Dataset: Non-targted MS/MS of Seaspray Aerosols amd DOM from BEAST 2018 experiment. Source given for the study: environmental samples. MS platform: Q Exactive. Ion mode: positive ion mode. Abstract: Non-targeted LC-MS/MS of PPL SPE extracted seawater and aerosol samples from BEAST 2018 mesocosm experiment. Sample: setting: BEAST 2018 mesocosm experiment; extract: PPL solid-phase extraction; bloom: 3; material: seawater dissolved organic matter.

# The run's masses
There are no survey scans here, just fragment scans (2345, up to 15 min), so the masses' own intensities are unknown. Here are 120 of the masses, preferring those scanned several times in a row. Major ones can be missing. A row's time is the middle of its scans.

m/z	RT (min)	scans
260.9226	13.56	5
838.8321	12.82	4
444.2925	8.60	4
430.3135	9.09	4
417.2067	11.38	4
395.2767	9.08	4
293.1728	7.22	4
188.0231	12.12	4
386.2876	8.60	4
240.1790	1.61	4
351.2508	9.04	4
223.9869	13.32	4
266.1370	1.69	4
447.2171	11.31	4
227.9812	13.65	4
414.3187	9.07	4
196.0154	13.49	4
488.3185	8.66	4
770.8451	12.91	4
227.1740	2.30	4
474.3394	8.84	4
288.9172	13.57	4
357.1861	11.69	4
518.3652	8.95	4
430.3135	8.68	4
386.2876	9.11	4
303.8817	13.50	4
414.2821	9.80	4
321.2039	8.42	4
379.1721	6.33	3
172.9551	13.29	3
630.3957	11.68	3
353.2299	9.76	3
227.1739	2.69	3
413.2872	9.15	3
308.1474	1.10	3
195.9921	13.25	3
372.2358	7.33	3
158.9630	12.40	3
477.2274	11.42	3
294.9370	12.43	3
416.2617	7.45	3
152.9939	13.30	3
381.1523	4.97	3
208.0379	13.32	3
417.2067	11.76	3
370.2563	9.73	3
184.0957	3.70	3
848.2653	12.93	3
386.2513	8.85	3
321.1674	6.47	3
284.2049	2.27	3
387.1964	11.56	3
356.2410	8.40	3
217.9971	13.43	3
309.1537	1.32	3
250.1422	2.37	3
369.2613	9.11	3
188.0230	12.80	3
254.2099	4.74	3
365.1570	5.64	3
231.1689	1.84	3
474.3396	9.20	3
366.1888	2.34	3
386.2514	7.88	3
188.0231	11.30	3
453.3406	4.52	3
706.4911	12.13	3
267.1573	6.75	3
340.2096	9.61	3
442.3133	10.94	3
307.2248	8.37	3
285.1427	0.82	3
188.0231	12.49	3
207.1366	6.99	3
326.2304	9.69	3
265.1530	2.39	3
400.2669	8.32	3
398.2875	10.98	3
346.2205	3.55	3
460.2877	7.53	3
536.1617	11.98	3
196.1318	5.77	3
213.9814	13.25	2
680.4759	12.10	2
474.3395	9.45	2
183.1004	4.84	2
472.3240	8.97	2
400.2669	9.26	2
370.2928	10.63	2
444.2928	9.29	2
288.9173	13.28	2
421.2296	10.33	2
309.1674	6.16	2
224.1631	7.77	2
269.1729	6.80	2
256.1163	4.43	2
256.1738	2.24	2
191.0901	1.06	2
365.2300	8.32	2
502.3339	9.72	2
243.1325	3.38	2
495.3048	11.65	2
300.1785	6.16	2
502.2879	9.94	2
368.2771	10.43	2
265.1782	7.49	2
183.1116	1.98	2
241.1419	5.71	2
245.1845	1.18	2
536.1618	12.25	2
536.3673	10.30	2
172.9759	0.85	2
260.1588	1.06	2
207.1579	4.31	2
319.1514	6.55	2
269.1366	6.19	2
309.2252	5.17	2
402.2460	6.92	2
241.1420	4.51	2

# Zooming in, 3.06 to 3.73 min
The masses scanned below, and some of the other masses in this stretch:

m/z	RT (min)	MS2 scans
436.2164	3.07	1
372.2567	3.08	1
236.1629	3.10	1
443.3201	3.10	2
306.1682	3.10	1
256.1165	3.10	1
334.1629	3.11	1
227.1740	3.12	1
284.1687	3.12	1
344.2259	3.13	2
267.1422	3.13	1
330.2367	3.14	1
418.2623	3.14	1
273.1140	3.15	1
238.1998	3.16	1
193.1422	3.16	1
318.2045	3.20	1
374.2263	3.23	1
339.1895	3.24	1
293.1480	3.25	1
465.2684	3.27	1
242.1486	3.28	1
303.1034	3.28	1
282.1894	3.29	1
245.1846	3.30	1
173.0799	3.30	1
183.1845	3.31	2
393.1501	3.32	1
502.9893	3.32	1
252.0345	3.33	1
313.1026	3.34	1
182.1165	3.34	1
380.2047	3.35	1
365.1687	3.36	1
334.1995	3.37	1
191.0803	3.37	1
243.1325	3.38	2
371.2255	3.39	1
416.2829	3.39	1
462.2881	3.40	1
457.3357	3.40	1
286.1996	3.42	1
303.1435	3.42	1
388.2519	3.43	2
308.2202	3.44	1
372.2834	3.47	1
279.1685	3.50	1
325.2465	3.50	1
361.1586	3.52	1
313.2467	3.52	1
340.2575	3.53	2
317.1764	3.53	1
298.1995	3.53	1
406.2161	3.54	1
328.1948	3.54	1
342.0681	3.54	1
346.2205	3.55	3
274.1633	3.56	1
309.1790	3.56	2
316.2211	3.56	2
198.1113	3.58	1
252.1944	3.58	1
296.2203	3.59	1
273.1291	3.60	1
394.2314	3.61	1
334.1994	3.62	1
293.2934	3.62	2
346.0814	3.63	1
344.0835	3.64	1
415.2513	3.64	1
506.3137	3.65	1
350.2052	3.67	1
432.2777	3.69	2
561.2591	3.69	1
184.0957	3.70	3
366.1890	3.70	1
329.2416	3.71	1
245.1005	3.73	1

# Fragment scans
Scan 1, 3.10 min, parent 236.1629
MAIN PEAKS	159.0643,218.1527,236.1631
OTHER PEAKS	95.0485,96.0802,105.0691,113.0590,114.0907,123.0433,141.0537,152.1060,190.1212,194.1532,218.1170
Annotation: Ion formula C14H22NO2+; adduct and structure open.
Fragment ions:
236.1631 = C14H22NO2+ precursor
218.1527 = C14H20NO+ (H2O lost)
194.1532 = C12H20NO+ (C2H2O lost)
190.1212 = C12H16NO+ (C2H6O lost)
152.1060 = C9H14NO+ (C5H8O lost)
123.0433 = C7H7O2+
114.0907 = C6H12NO+
113.0590 = C6H9O2+
105.0691 = C8H9+
96.0802 = C6H10N+
95.0485 = C6H7O+

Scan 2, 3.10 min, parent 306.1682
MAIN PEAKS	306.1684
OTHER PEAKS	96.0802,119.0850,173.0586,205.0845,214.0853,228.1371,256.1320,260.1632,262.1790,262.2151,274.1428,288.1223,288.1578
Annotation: C17H24NO4+; most likely C17H23NO4 as [M+H]+. No structure assigned.
Fragment ions:
306.1684 = C17H24NO4+ precursor
288.1578 = C17H22NO3+ (H2O lost)
274.1428 = C16H20NO3+ (CH4O lost)
262.1790 = C16H24NO2+ (CO2 lost)
260.1632 = C16H22NO2+ (CH2O2 lost)
256.1320 = C16H18NO2+
228.1371 = C15H18NO+ (C2H6O3 lost)
205.0845 = C12H13O3+
173.0586 = C11H9O2+
119.0850 = C9H11+
96.0802 = C6H10N+
Structure candidates for C17H23NO4 [M+H]+, most likely first:
COC1CC=C2CCN3CCCC4(O)COC(=O)C=C4C23C1 (0.24)
COC1CC=C2CCN3CCCC4(CO)OC(=O)C=C4C23C1 (0.05)
none of these (0.71)

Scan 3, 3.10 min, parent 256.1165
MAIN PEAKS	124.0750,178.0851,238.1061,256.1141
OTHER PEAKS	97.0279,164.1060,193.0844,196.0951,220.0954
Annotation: C12H18NO5+; most likely C12H17NO5 as [M+H]+. No structure assigned.
Fragment ions:
256.1141 = C12H18NO5+ precursor
238.1061 = C12H16NO4+ (H2O lost)
178.0851 = C10H12NO2+ (C2H6O3 lost)
164.1060 = C10H14NO+ (C2H4O4 lost)
124.0750 = C7H10NO+
97.0279 = C5H5O2+
Structure candidates for C12H17NO5 [M+H]+, most likely first:
Rubrobramide, CC(C)CC12NC(=O)C3(O)C(=O)CC(C)(OC13)O2 (0.23)
CCC(C)C12NC(=O)C3(O)C(=O)CC(C)(OC31)O2 (0.04)
COC(=O)CCC1C(=O)NC2(C)OC(=O)CC12C (0.04)
none of these (0.69)

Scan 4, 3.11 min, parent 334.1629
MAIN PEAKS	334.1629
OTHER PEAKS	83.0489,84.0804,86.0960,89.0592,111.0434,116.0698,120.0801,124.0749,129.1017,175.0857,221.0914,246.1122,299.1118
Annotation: C18H24NO5+; most likely C18H23NO5 as [M+H]+. No structure assigned.
Fragment ions:
334.1629 = C18H24NO5+ precursor
124.0749 = C7H10NO+
120.0801 = C8H10N+
116.0698 = C5H10NO2+
111.0434 = C6H7O2+
86.0960 = C5H12N+
84.0804 = C5H10N+
83.0489 = C5H7O+
Structure candidates, most likely first:
Seneciphylline, C=C1CC(=CC)C(=O)OC2CCN3CC=C(COC(=O)C1(C)O)C23 as [M+H]+ (0.25)
Retrorsine, CC=C1CC(C)C(O)(CO)C(=O)OCC2=CCN3CCC(OC1=O)C23 as [M+H-H2O]+ (0.04)
none of these (0.71)

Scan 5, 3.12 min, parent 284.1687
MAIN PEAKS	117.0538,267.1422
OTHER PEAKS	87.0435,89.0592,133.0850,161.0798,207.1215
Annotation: [M+NH4]+ of C11H22O7; best candidate, uncertain: COC(=O)COCCOCCOCCOCCO. Likely class: Carboxylic acids and derivatives.
Fragment ions:
267.1422 = C11H23O7+ (NH3 lost)
133.0850 = C6H13O3+
117.0538 = C5H9O3+
89.0592 = C4H9O2+
Structure candidates for C11H22O7 [M+NH4]+, most likely first:
COC(=O)COCCOCCOCCOCCO (0.69)
none of these (0.31)

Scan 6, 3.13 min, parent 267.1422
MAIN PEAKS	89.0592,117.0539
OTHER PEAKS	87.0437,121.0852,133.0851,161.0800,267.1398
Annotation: Appears at about the same time as scan 5, and together they fit one molecule, C11H22O7, as [M+NH4]+ there and [M+H]+ here. That would make the ion C11H23O7+.
Fragment ions:
267.1398 = C11H23O7+ precursor
133.0851 = C6H13O3+
117.0539 = C5H9O3+
89.0592 = C4H9O2+

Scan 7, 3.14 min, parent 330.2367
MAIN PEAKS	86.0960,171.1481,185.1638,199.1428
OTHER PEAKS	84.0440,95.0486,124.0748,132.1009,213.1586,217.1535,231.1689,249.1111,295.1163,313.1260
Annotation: C16H32N3O4+; most likely C16H31N3O4 as [M+H]+. No structure assigned.
Fragment ions:
231.1689 = C11H23N2O3+ (C5H9NO lost)
213.1586 = C11H21N2O2+
199.1428 = C10H19N2O2+
185.1638 = C10H21N2O+
171.1481 = C9H19N2O+
86.0960 = C5H12N+
Structure candidates for C16H31N3O4 [M+H]+, most likely first:
Val-Val-Ile, CCC(C)C(NC(=O)C(NC(=O)C(N)C(C)C)C(C)C)C(=O)O (0.25)
Val-Val-Leu, CC(C)CC(NC(=O)C(NC(=O)C(N)C(C)C)C(C)C)C(=O)O (0.16)
none of these (0.59)

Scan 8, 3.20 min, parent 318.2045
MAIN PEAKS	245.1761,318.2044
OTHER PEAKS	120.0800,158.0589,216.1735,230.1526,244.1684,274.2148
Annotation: Ion formula C19H28NO3+; adduct and structure open.
Fragment ions:
318.2044 = C19H28NO3+ precursor
274.2148 = C18H28NO+ (CO2 lost)
245.1761 = C16H23NO+•
244.1684 = C16H22NO+ (C3H6O2 lost)
230.1526 = C15H20NO+ (C4H8O2 lost)
216.1735 = C15H22N+

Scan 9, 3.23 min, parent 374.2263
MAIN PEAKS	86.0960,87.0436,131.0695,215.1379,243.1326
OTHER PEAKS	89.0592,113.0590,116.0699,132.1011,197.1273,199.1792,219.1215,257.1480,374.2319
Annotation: C17H32N3O6+; most likely C17H31N3O6 as [M+H]+. No structure assigned.
Fragment ions:
257.1480 = C12H21N2O4+
243.1326 = C11H19N2O4+
219.1215 = C10H19O5+
215.1379 = C10H19N2O3+
199.1792 = C11H23N2O+
197.1273 = C10H17N2O2+
132.1011 = C6H14NO2+
131.0695 = C6H11O3+
116.0699 = C5H10NO2+
113.0590 = C6H9O2+
89.0592 = C4H9O2+
87.0436 = C4H7O2+
86.0960 = C5H12N+

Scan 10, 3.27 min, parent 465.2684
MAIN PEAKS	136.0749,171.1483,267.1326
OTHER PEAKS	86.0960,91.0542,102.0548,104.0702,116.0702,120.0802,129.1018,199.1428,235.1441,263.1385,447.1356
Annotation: By mass alone: 171.1483 C9H19N2O+, 136.0749 C8H10NO+, 120.0802 C8H10N+, 116.0702 C5H10NO2+, 86.0960 C5H12N+. Possible markers: 136.0749 (tyrosine immonium). Formula: undetermined. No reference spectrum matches.

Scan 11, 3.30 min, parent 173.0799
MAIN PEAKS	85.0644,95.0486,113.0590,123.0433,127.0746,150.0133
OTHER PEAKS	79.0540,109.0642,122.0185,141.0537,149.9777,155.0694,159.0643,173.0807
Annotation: Ion formula C8H13O4+; adduct and structure open.
Fragment ions:
173.0807 = C8H13O4+ precursor
159.0643 = C7H11O4+ (CH2 lost)
155.0694 = C8H11O3+ (H2O lost)
141.0537 = C7H9O3+ (CH4O lost)
127.0746 = C7H11O2+ (CH2O2 lost)
123.0433 = C7H7O2+
113.0590 = C6H9O2+ (C2H4O2 lost)
109.0642 = C7H9O+ (CH2O2 + H2O lost)
95.0486 = C6H7O+ (C2H6O3 lost)
85.0644 = C5H9O+ (C3H4O3 lost)
79.0540 = C6H7+ (C2H6O4 lost)

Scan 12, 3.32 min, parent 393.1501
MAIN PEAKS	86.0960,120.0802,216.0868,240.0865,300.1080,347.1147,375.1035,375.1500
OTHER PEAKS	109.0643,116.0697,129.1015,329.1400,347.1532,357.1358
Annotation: By mass alone: 129.1015 C6H13N2O+, 120.0802 C8H10N+, 116.0697 C5H10NO2+, 109.0643 C7H9O+, 86.0960 C5H12N+. Possible markers: 120.0802 (phenylalanine immonium), 86.0960 (leucine or isoleucine immonium). Formula: undetermined. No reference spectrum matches.

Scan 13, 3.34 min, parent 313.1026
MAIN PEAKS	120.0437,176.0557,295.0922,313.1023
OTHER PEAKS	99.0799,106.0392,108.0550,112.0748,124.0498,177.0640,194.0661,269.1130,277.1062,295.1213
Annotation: [M+H]+ of Pteroic acid (C14H12N6O3); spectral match. Nc1nc(=O)c2nc(CNc3ccc(C(=O)O)cc3)cnc2[nH]1.
Fragment ions:
313.1023 = C14H13N6O3+ precursor
295.0922 = C14H11N6O2+ (H2O lost)
269.1130 = C13H13N6O+ (CO2 lost)
194.0661 = C7H8N5O2+
177.0640 = C9H9N2O2+
176.0557 = C7H6N5O+ from *Cc1cnc2[nH]c(N)nc(=O)c2n1
120.0437 = C7H6NO+
108.0550 = C5H6N3+
106.0392 = C5H4N3+

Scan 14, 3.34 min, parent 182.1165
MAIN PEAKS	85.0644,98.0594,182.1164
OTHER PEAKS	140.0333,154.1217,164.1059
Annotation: Ion formula C10H16NO2+; adduct and structure open.
Fragment ions:
182.1164 = C10H16NO2+ precursor
98.0594 = C5H8NO+ (C5H8O lost)
85.0644 = C5H9O+ (C5H7NO lost)

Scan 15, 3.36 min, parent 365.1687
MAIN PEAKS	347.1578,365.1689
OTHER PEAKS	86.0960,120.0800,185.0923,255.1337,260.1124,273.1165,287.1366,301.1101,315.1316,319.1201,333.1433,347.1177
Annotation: C18H25N2O6+; most likely C18H24N2O6 as [M+H]+. No structure assigned.
Fragment ions:
365.1689 = C18H25N2O6+ precursor
347.1578 = C18H23N2O5+ (H2O lost)
333.1433 = C17H21N2O5+ (CH4O lost)
315.1316 = C17H19N2O4+
287.1366 = C16H19N2O3+ (C2H6O3 lost)
120.0800 = C8H10N+
86.0960 = C5H12N+

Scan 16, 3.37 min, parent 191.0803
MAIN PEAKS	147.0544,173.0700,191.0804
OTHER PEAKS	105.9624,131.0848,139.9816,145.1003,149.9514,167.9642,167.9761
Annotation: Ion formula C10H11N2O2+; adduct and structure open.
Fragment ions:
191.0804 = C10H11N2O2+ precursor
173.0700 = C10H9N2O+ (H2O lost)
147.0544 = C8H7N2O+ (C2H4O lost)
Structure candidates for C10H10N2O2 [M+H]+, most likely first:
3-(2-Hydroxyethyl)quinazolin-4(3H)-one, O=c1c2ccccc2ncn1CCO (0.10)
none of these (0.90)

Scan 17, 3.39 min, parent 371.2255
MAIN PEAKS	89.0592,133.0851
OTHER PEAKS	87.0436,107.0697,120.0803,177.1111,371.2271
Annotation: C16H34O9, seen as [M+H]+; assigned to Octaethylene glycol, OCCOCCOCCOCCOCCOCCOCCOCCO.
Fragment ions:
371.2271 = C16H35O9+ precursor
177.1111 = C8H17O4+ from *CCOCCOCCOCCO
133.0851 = C6H13O3+ from *CCOCCOCCO
89.0592 = C4H9O2+ from *CCOCCO
87.0436 = C4H7O2+
Structure candidates for C16H34O9 [M+H]+, most likely first:
Octaethylene glycol, OCCOCCOCCOCCOCCOCCOCCOCCO (0.92)
none of these (0.08)

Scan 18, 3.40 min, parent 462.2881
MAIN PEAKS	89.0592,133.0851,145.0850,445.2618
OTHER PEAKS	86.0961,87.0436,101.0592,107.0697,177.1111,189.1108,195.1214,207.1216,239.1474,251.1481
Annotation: C19H44NO11+; most likely C19H40O11 as [M+NH4]+. No structure assigned.
Fragment ions:
445.2618 = C19H41O11+ (NH3 lost)
195.1214 = C8H19O5+
189.1108 = C9H17O4+
177.1111 = C8H17O4+
145.0850 = C7H13O3+
133.0851 = C6H13O3+
101.0592 = C5H9O2+
89.0592 = C4H9O2+
87.0436 = C4H7O2+

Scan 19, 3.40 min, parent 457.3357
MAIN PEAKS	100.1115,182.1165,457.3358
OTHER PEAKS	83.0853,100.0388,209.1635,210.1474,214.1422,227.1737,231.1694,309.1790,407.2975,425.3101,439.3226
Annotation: C23H45N4O5+; most likely C23H44N4O5 as [M+H]+. No structure assigned.
Fragment ions:
457.3358 = C23H45N4O5+ precursor
425.3101 = C22H41N4O4+ (CH4O lost)
231.1694 = C11H23N2O3+
227.1737 = C12H23N2O2+
214.1422 = C11H20NO3+
210.1474 = C12H20NO2+
209.1635 = C12H21N2O+
182.1165 = C10H16NO2+
100.1115 = C6H14N+
100.0388 = C4H6NO2+
83.0853 = C6H11+
Structure candidates for C23H44N4O5 [M+H]+, most likely first:
COC(=O)CCC(=O)NCCCCCCNC(=O)CCCCC(=O)NCCCCCCN (in silico) (0.16)
none of these (0.84)

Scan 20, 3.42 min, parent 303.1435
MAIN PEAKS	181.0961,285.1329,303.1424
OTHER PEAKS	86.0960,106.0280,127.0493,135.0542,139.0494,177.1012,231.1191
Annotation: C15H19N4O3+ fits the precursor's mass; [M+H]+ of C15H18N4O3. Structure not assigned.
Fragment ions:
303.1424 = C15H19N4O3+ precursor
285.1329 = C15H17N4O2+ (H2O lost)
181.0961 = C9H13N2O2+
177.1012 = C10H13N2O+
106.0280 = C6H4NO+

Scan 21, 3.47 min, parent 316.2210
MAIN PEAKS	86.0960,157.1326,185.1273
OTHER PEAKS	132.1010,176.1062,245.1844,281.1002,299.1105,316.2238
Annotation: C15H30N3O4+; most likely C15H29N3O4 as [M+H]+. No structure assigned.
Fragment ions:
316.2238 = C15H30N3O4+ precursor
245.1844 = C12H25N2O3+ (C3H5NO lost)
185.1273 = C9H17N2O2+
157.1326 = C8H17N2O+
132.1010 = C6H14NO2+
86.0960 = C5H12N+
Structure candidates for C15H29N3O4 [M+H]+, most likely first:
Ala-Ile-Ile, CCC(C)C(NC(=O)C(NC(=O)C(C)N)C(C)CC)C(=O)O (0.08)
Ala-Ile-Leu, CCC(C)C(NC(=O)C(C)N)C(=O)NC(CC(C)C)C(=O)O (0.06)
Ala-Leu-Ile, CCC(C)C(NC(=O)C(CC(C)C)NC(=O)C(C)N)C(=O)O (0.05)
Ala-Leu-Leu, CC(C)CC(NC(=O)C(CC(C)C)NC(=O)C(C)N)C(=O)O (0.03)
none of these (0.78)

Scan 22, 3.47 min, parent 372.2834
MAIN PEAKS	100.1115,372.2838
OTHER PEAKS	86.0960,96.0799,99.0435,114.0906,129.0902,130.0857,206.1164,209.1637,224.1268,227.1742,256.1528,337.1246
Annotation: C19H38N3O4+; most likely C19H37N3O4 as [M+H]+. No structure assigned.
Fragment ions:
372.2838 = C19H38N3O4+ precursor
256.1528 = C13H22NO4+
227.1742 = C12H23N2O2+
209.1637 = C12H21N2O+
130.0857 = C6H12NO2+
129.0902 = C7H13O2+
114.0906 = C6H12NO+
100.1115 = C6H14N+
99.0435 = C5H7O2+
96.0799 = C6H10N+
86.0960 = C5H12N+

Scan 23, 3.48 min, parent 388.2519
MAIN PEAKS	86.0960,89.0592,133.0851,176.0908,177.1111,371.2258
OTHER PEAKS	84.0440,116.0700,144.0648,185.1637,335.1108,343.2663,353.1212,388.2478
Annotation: Comes out with scan 17, and the two masses fit one molecule, C16H34O9, as [M+H]+ there and [M+NH4]+ here. That would make the ion C16H38NO9+.
Fragment ions:
388.2478 = C16H38NO9+ precursor
371.2258 = C16H35O9+ (NH3 lost)
177.1111 = C8H17O4+
176.0908 = C7H14NO4+
133.0851 = C6H13O3+
89.0592 = C4H9O2+

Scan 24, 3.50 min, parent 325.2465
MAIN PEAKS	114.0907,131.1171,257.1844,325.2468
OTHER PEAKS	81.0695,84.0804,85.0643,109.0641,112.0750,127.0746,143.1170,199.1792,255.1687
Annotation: C18H33N2O3+; most likely C18H32N2O3 as [M+H]+. No structure assigned.
Fragment ions:
325.2468 = C18H33N2O3+ precursor
257.1844 = C13H25N2O3+ (C5H8 lost)
199.1792 = C11H23N2O+
143.1170 = C7H15N2O+
131.1171 = C6H15N2O+
127.0746 = C7H11O2+
114.0907 = C6H12NO+
109.0641 = C7H9O+
85.0643 = C5H9O+
81.0695 = C6H9+

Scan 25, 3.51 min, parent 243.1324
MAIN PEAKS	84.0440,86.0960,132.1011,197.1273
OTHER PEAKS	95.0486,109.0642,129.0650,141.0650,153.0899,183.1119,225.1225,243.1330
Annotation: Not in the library, but it fragments like Pyroglutamylvaline (CC(C)C(NC(=O)C1CCC(=O)N1)C(=O)O) offset by +14.0157 = +CH2. Formula C11H18N2O4, [M+H]+. Most simply one more CH2 (methylated form or homolog), position undetermined. The scaffold is a hypothesis.
Fragment ions:
243.1330 = C11H19N2O4+ precursor
225.1225 = C11H17N2O3+ (H2O lost)
197.1273 = C10H17N2O2+ (CH2O2 lost)
183.1119 = C9H15N2O2+ (C2H4O2 lost)
132.1011 = C6H14NO2+
129.0650 = C5H9N2O2+
86.0960 = C5H12N+
84.0440 = C4H6NO+

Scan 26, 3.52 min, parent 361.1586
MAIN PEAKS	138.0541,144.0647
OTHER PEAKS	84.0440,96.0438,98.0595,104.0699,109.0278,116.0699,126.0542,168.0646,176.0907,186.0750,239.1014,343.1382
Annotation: Best ion formula, uncertain: C15H25N2O8+.
Fragment ions:
239.1014 = C11H15N2O4+
186.0750 = C8H12NO4+
176.0907 = C7H14NO4+
168.0646 = C8H10NO3+
144.0647 = C6H10NO3+
138.0541 = C7H8NO2+
126.0542 = C6H8NO2+
116.0699 = C5H10NO2+
104.0699 = C4H10NO2+
98.0595 = C5H8NO+
96.0438 = C5H6NO+
Structure candidates, most likely first:
COC(=O)C(C)NC(=O)C(C)OC1C(O)C2COC(O2)C1NC(C)=O as [M+H]+ (in silico) (0.09)
COC(=O)C(C)NC(=O)C(C)OC1C(O)C(CO)OC(O)C1NC(C)=O as [M+H-H2O]+ (in silico) (0.04)
none of these (0.87)

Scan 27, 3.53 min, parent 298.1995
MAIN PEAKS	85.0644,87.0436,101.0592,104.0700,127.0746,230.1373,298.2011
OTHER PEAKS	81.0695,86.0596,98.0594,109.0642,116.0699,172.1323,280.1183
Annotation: Ion formula C16H28NO4+; adduct and structure open.
Fragment ions:
298.2011 = C16H28NO4+ precursor
230.1373 = C11H20NO4+ (C5H8 lost)
172.1323 = C9H18NO2+
127.0746 = C7H11O2+
116.0699 = C5H10NO2+
109.0642 = C7H9O+
104.0700 = C4H10NO2+
101.0592 = C5H9O2+
98.0594 = C5H8NO+
87.0436 = C4H7O2+
86.0596 = C4H8NO+
85.0644 = C5H9O+
81.0695 = C6H9+

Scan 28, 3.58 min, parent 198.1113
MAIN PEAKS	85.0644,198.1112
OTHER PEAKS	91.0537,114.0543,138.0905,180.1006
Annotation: Ion formula C10H16NO3+; adduct and structure open.
Fragment ions:
198.1112 = C10H16NO3+ precursor
180.1006 = C10H14NO2+ (H2O lost)
138.0905 = C8H12NO+ (C2H4O2 lost)
91.0537 = C7H7+
85.0644 = C5H9O+

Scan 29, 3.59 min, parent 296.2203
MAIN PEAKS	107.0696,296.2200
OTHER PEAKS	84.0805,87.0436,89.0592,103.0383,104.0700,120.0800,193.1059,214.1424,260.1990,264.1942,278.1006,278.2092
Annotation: C17H30NO3+; most likely C17H29NO3 as [M+H]+. No structure assigned.
Fragment ions:
296.2200 = C17H30NO3+ precursor
278.2092 = C17H28NO2+ (H2O lost)
264.1942 = C16H26NO2+ (CH4O lost)
260.1990 = C17H26NO+ (2 H2O lost)
214.1424 = C11H20NO3+ (C6H10 lost)
120.0800 = C8H10N+
107.0696 = C4H11O3+
104.0700 = C4H10NO2+
103.0383 = C4H7O3+
87.0436 = C4H7O2+
84.0805 = C5H10N+

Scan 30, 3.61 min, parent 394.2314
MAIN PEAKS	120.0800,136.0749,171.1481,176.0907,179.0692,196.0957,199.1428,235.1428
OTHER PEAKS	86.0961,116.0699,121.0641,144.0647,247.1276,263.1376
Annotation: C20H32N3O5+; most likely C20H31N3O5 as [M+H]+. No structure assigned.
Fragment ions:
263.1376 = C14H19N2O3+
247.1276 = C10H19N2O5+
235.1428 = C13H19N2O2+
199.1428 = C10H19N2O2+
196.0957 = C10H14NO3+
179.0692 = C10H11O3+
176.0907 = C7H14NO4+
171.1481 = C9H19N2O+
144.0647 = C6H10NO3+
136.0749 = C8H10NO+
121.0641 = C8H9O+
120.0800 = C8H10N+
116.0699 = C5H10NO2+
86.0961 = C5H12N+

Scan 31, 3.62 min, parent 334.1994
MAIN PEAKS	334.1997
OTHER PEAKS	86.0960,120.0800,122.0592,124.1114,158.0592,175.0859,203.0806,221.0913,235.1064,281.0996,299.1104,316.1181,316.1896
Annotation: C19H28NO4+; most likely C19H27NO4 as [M+H]+. No structure assigned.
Fragment ions:
334.1997 = C19H28NO4+ precursor
316.1896 = C19H26NO3+ (H2O lost)
158.0592 = C10H8NO+
124.1114 = C8H14N+
122.0592 = C7H8NO+
120.0800 = C8H10N+
86.0960 = C5H12N+
Structure candidates for C19H27NO4 [M+H]+, most likely first:
Drotebanol, COc1ccc2c(c1OC)C13CCN(C)C(C2)C1(O)CCC(O)C3 (0.46)
none of these (0.54)

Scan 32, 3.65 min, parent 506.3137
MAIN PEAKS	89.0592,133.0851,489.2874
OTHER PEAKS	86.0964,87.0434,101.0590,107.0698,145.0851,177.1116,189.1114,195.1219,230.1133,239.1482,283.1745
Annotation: C21H48NO12+; most likely C21H44O12 as [M+NH4]+. No structure assigned.
Fragment ions:
489.2874 = C21H45O12+ (NH3 lost)
239.1482 = C10H23O6+
195.1219 = C8H19O5+
189.1114 = C9H17O4+
177.1116 = C8H17O4+
145.0851 = C7H13O3+
133.0851 = C6H13O3+
107.0698 = C4H11O3+
101.0590 = C5H9O2+
89.0592 = C4H9O2+
87.0434 = C4H7O2+
Structure candidates for C21H44O12 [M+NH4]+, most likely first:
OCCOCCOCCOCCOCCOCC(O)COCCOCCOCCOCCO (in silico) (0.06)
OCCOCCOCCOCCOCCOCCOCC(O)COCCOCCOCCO (in silico) (0.06)
none of these (0.88)

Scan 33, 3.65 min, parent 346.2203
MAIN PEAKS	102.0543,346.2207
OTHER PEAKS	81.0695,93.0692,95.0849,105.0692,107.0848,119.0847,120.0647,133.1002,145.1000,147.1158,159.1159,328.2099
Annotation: C17H32NO6+; most likely C17H31NO6 as [M+H]+. No structure assigned.
Fragment ions:
346.2207 = C17H32NO6+ precursor
328.2099 = C17H30NO5+ (H2O lost)
159.1159 = C12H15+
147.1158 = C11H15+
133.1002 = C10H13+
120.0647 = C4H10NO3+
119.0847 = C9H11+
107.0848 = C8H11+
105.0692 = C8H9+
102.0543 = C4H8NO2+
95.0849 = C7H11+
93.0692 = C7H9+
81.0695 = C6H9+

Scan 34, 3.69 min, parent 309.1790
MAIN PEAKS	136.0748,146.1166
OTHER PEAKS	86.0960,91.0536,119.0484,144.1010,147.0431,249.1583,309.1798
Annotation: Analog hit: H-Tyr-Leu-OH | CC(C)CC(NC(=O)C(N)Cc1ccc(O)cc1)C(=O)O | [M+H]+ | delta +14.0157 | +CH2. So [M+H]+ of C16H24N2O4. Suggests one more CH2 (methylated form or homolog). The formula is firmer than the structure.
Fragment ions:
309.1798 = C16H25N2O4+ precursor
249.1583 = C14H21N2O2+ (C2H4O2 lost)
147.0431 = C9H7O2+
146.1166 = C7H16NO2+
144.1010 = C7H14NO2+
136.0748 = C8H10NO+
119.0484 = C8H7O+
91.0536 = C7H7+
86.0960 = C5H12N+

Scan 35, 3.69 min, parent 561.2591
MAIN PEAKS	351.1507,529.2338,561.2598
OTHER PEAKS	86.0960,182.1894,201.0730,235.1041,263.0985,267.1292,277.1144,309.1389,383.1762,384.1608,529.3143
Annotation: Losses from the precursor: CH4O to 529.2338. By mass alone: 86.0960 C5H12N+. Formula candidates: C29H41N2O7S+, score 0.16. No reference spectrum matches.

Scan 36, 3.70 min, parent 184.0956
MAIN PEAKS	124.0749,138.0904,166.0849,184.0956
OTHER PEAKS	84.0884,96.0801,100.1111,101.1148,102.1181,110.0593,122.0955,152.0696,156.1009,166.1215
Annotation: Ion formula C9H14NO3+; adduct and structure open.
Fragment ions:
184.0956 = C9H14NO3+ precursor
166.0849 = C9H12NO2+ (H2O lost)
152.0696 = C8H10NO2+ (CH4O lost)
138.0904 = C8H12NO+ (CH2O2 lost)
124.0749 = C7H10NO+ (C2H4O2 lost)
122.0955 = C8H12N+ (CH2O3 lost)
110.0593 = C6H8NO+ (C3H6O2 lost)
96.0801 = C6H10N+ (C3H4O3 lost)

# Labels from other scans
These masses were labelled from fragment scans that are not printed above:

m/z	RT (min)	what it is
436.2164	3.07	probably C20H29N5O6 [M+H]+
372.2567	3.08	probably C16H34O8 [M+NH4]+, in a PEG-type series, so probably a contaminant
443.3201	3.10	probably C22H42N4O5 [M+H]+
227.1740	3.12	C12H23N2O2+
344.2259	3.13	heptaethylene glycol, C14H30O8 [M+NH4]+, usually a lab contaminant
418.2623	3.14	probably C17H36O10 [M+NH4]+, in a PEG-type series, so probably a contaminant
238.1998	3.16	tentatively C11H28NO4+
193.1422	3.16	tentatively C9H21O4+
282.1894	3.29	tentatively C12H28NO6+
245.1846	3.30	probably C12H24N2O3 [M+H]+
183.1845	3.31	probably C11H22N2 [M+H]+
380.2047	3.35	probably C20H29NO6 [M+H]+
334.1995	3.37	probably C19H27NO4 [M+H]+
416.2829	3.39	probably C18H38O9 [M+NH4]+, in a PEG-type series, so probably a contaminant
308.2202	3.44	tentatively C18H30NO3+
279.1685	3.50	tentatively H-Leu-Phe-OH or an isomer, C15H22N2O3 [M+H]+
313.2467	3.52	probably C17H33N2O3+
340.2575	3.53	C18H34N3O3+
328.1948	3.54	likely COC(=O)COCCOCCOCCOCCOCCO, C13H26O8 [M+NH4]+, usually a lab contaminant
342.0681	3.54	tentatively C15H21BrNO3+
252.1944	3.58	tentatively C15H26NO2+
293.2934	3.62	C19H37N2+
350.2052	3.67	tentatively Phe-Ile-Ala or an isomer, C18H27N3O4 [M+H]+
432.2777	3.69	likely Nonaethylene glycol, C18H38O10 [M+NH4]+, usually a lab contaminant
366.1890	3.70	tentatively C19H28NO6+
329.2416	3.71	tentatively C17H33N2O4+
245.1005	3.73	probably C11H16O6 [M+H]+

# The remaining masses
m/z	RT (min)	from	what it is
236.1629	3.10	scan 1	C14H22NO2+
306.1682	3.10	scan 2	probably C17H23NO4 [M+H]+
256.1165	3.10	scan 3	probably C12H17NO5 [M+H]+
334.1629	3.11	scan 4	probably C18H23NO5 [M+H]+
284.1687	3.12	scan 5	tentatively COC(=O)COCCOCCOCCOCCO, C11H22O7 [M+NH4]+, usually a lab contaminant
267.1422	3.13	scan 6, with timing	probably [M+H]+ of the molecule that gives 284.1687 (tentatively COC(=O)COCCOCCOCCOCCO), usually a lab contaminant
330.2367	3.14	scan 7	probably C16H31N3O4 [M+H]+
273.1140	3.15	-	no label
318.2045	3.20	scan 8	C19H28NO3+
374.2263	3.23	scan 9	probably C17H31N3O6 [M+H]+
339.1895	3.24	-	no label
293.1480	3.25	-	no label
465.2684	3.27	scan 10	no label
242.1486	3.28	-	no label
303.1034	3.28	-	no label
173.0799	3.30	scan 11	C8H13O4+
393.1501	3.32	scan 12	no label
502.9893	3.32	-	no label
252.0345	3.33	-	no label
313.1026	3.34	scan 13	putatively Pteroic acid, C14H12N6O3 [M+H]+
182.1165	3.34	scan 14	C10H16NO2+
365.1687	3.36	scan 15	probably C18H24N2O6 [M+H]+
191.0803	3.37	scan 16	C10H11N2O2+
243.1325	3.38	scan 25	probably C11H18N2O4 [M+H]+
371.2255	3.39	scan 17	Octaethylene glycol, C16H34O9 [M+H]+, usually a lab contaminant
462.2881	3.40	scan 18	probably C19H40O11 [M+NH4]+, in a PEG-type series, so probably a contaminant
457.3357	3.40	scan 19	probably C23H44N4O5 [M+H]+
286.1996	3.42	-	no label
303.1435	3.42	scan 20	probably C15H18N4O3 [M+H]+
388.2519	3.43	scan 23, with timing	probably [M+NH4]+ of the molecule that gives 371.2255 (Octaethylene glycol), usually a lab contaminant
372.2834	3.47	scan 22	probably C19H37N3O4 [M+H]+
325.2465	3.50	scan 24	probably C18H32N2O3 [M+H]+
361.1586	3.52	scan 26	tentatively C15H25N2O8+
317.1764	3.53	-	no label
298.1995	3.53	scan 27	C16H28NO4+
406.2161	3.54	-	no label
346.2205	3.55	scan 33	probably C17H31NO6 [M+H]+
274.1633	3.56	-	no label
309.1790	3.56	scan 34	probably C16H24N2O4 [M+H]+
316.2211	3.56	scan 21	probably C15H29N3O4 [M+H]+
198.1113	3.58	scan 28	C10H16NO3+
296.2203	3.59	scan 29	probably C17H29NO3 [M+H]+
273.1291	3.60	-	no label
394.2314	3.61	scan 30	probably C20H31N3O5 [M+H]+
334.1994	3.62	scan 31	probably C19H27NO4 [M+H]+
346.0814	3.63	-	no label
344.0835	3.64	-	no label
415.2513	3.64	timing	probably [M+H]+ of the molecule that gives 432.2777 (likely Nonaethylene glycol), usually a lab contaminant
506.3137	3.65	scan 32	probably C21H44O12 [M+NH4]+, in a PEG-type series, so probably a contaminant
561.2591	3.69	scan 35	no label
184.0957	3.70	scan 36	C9H14NO3+

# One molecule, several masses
- At 3.12 min, 2 masses probably come from one molecule, tentatively COC(=O)COCCOCCOCCOCCO (C11H22O7), usually a lab contaminant: 284.1687 [M+NH4]+ and 267.1422 [M+H]+.
- At 3.39 min, 2 masses probably come from one molecule, Octaethylene glycol (C16H34O9), usually a lab contaminant: 371.2255 [M+H]+ and 388.2519 [M+NH4]+.
- At 3.69 min, 2 masses probably come from one molecule, likely Nonaethylene glycol (C18H38O10), usually a lab contaminant: 432.2777 [M+NH4]+ and 415.2513 [M+H]+.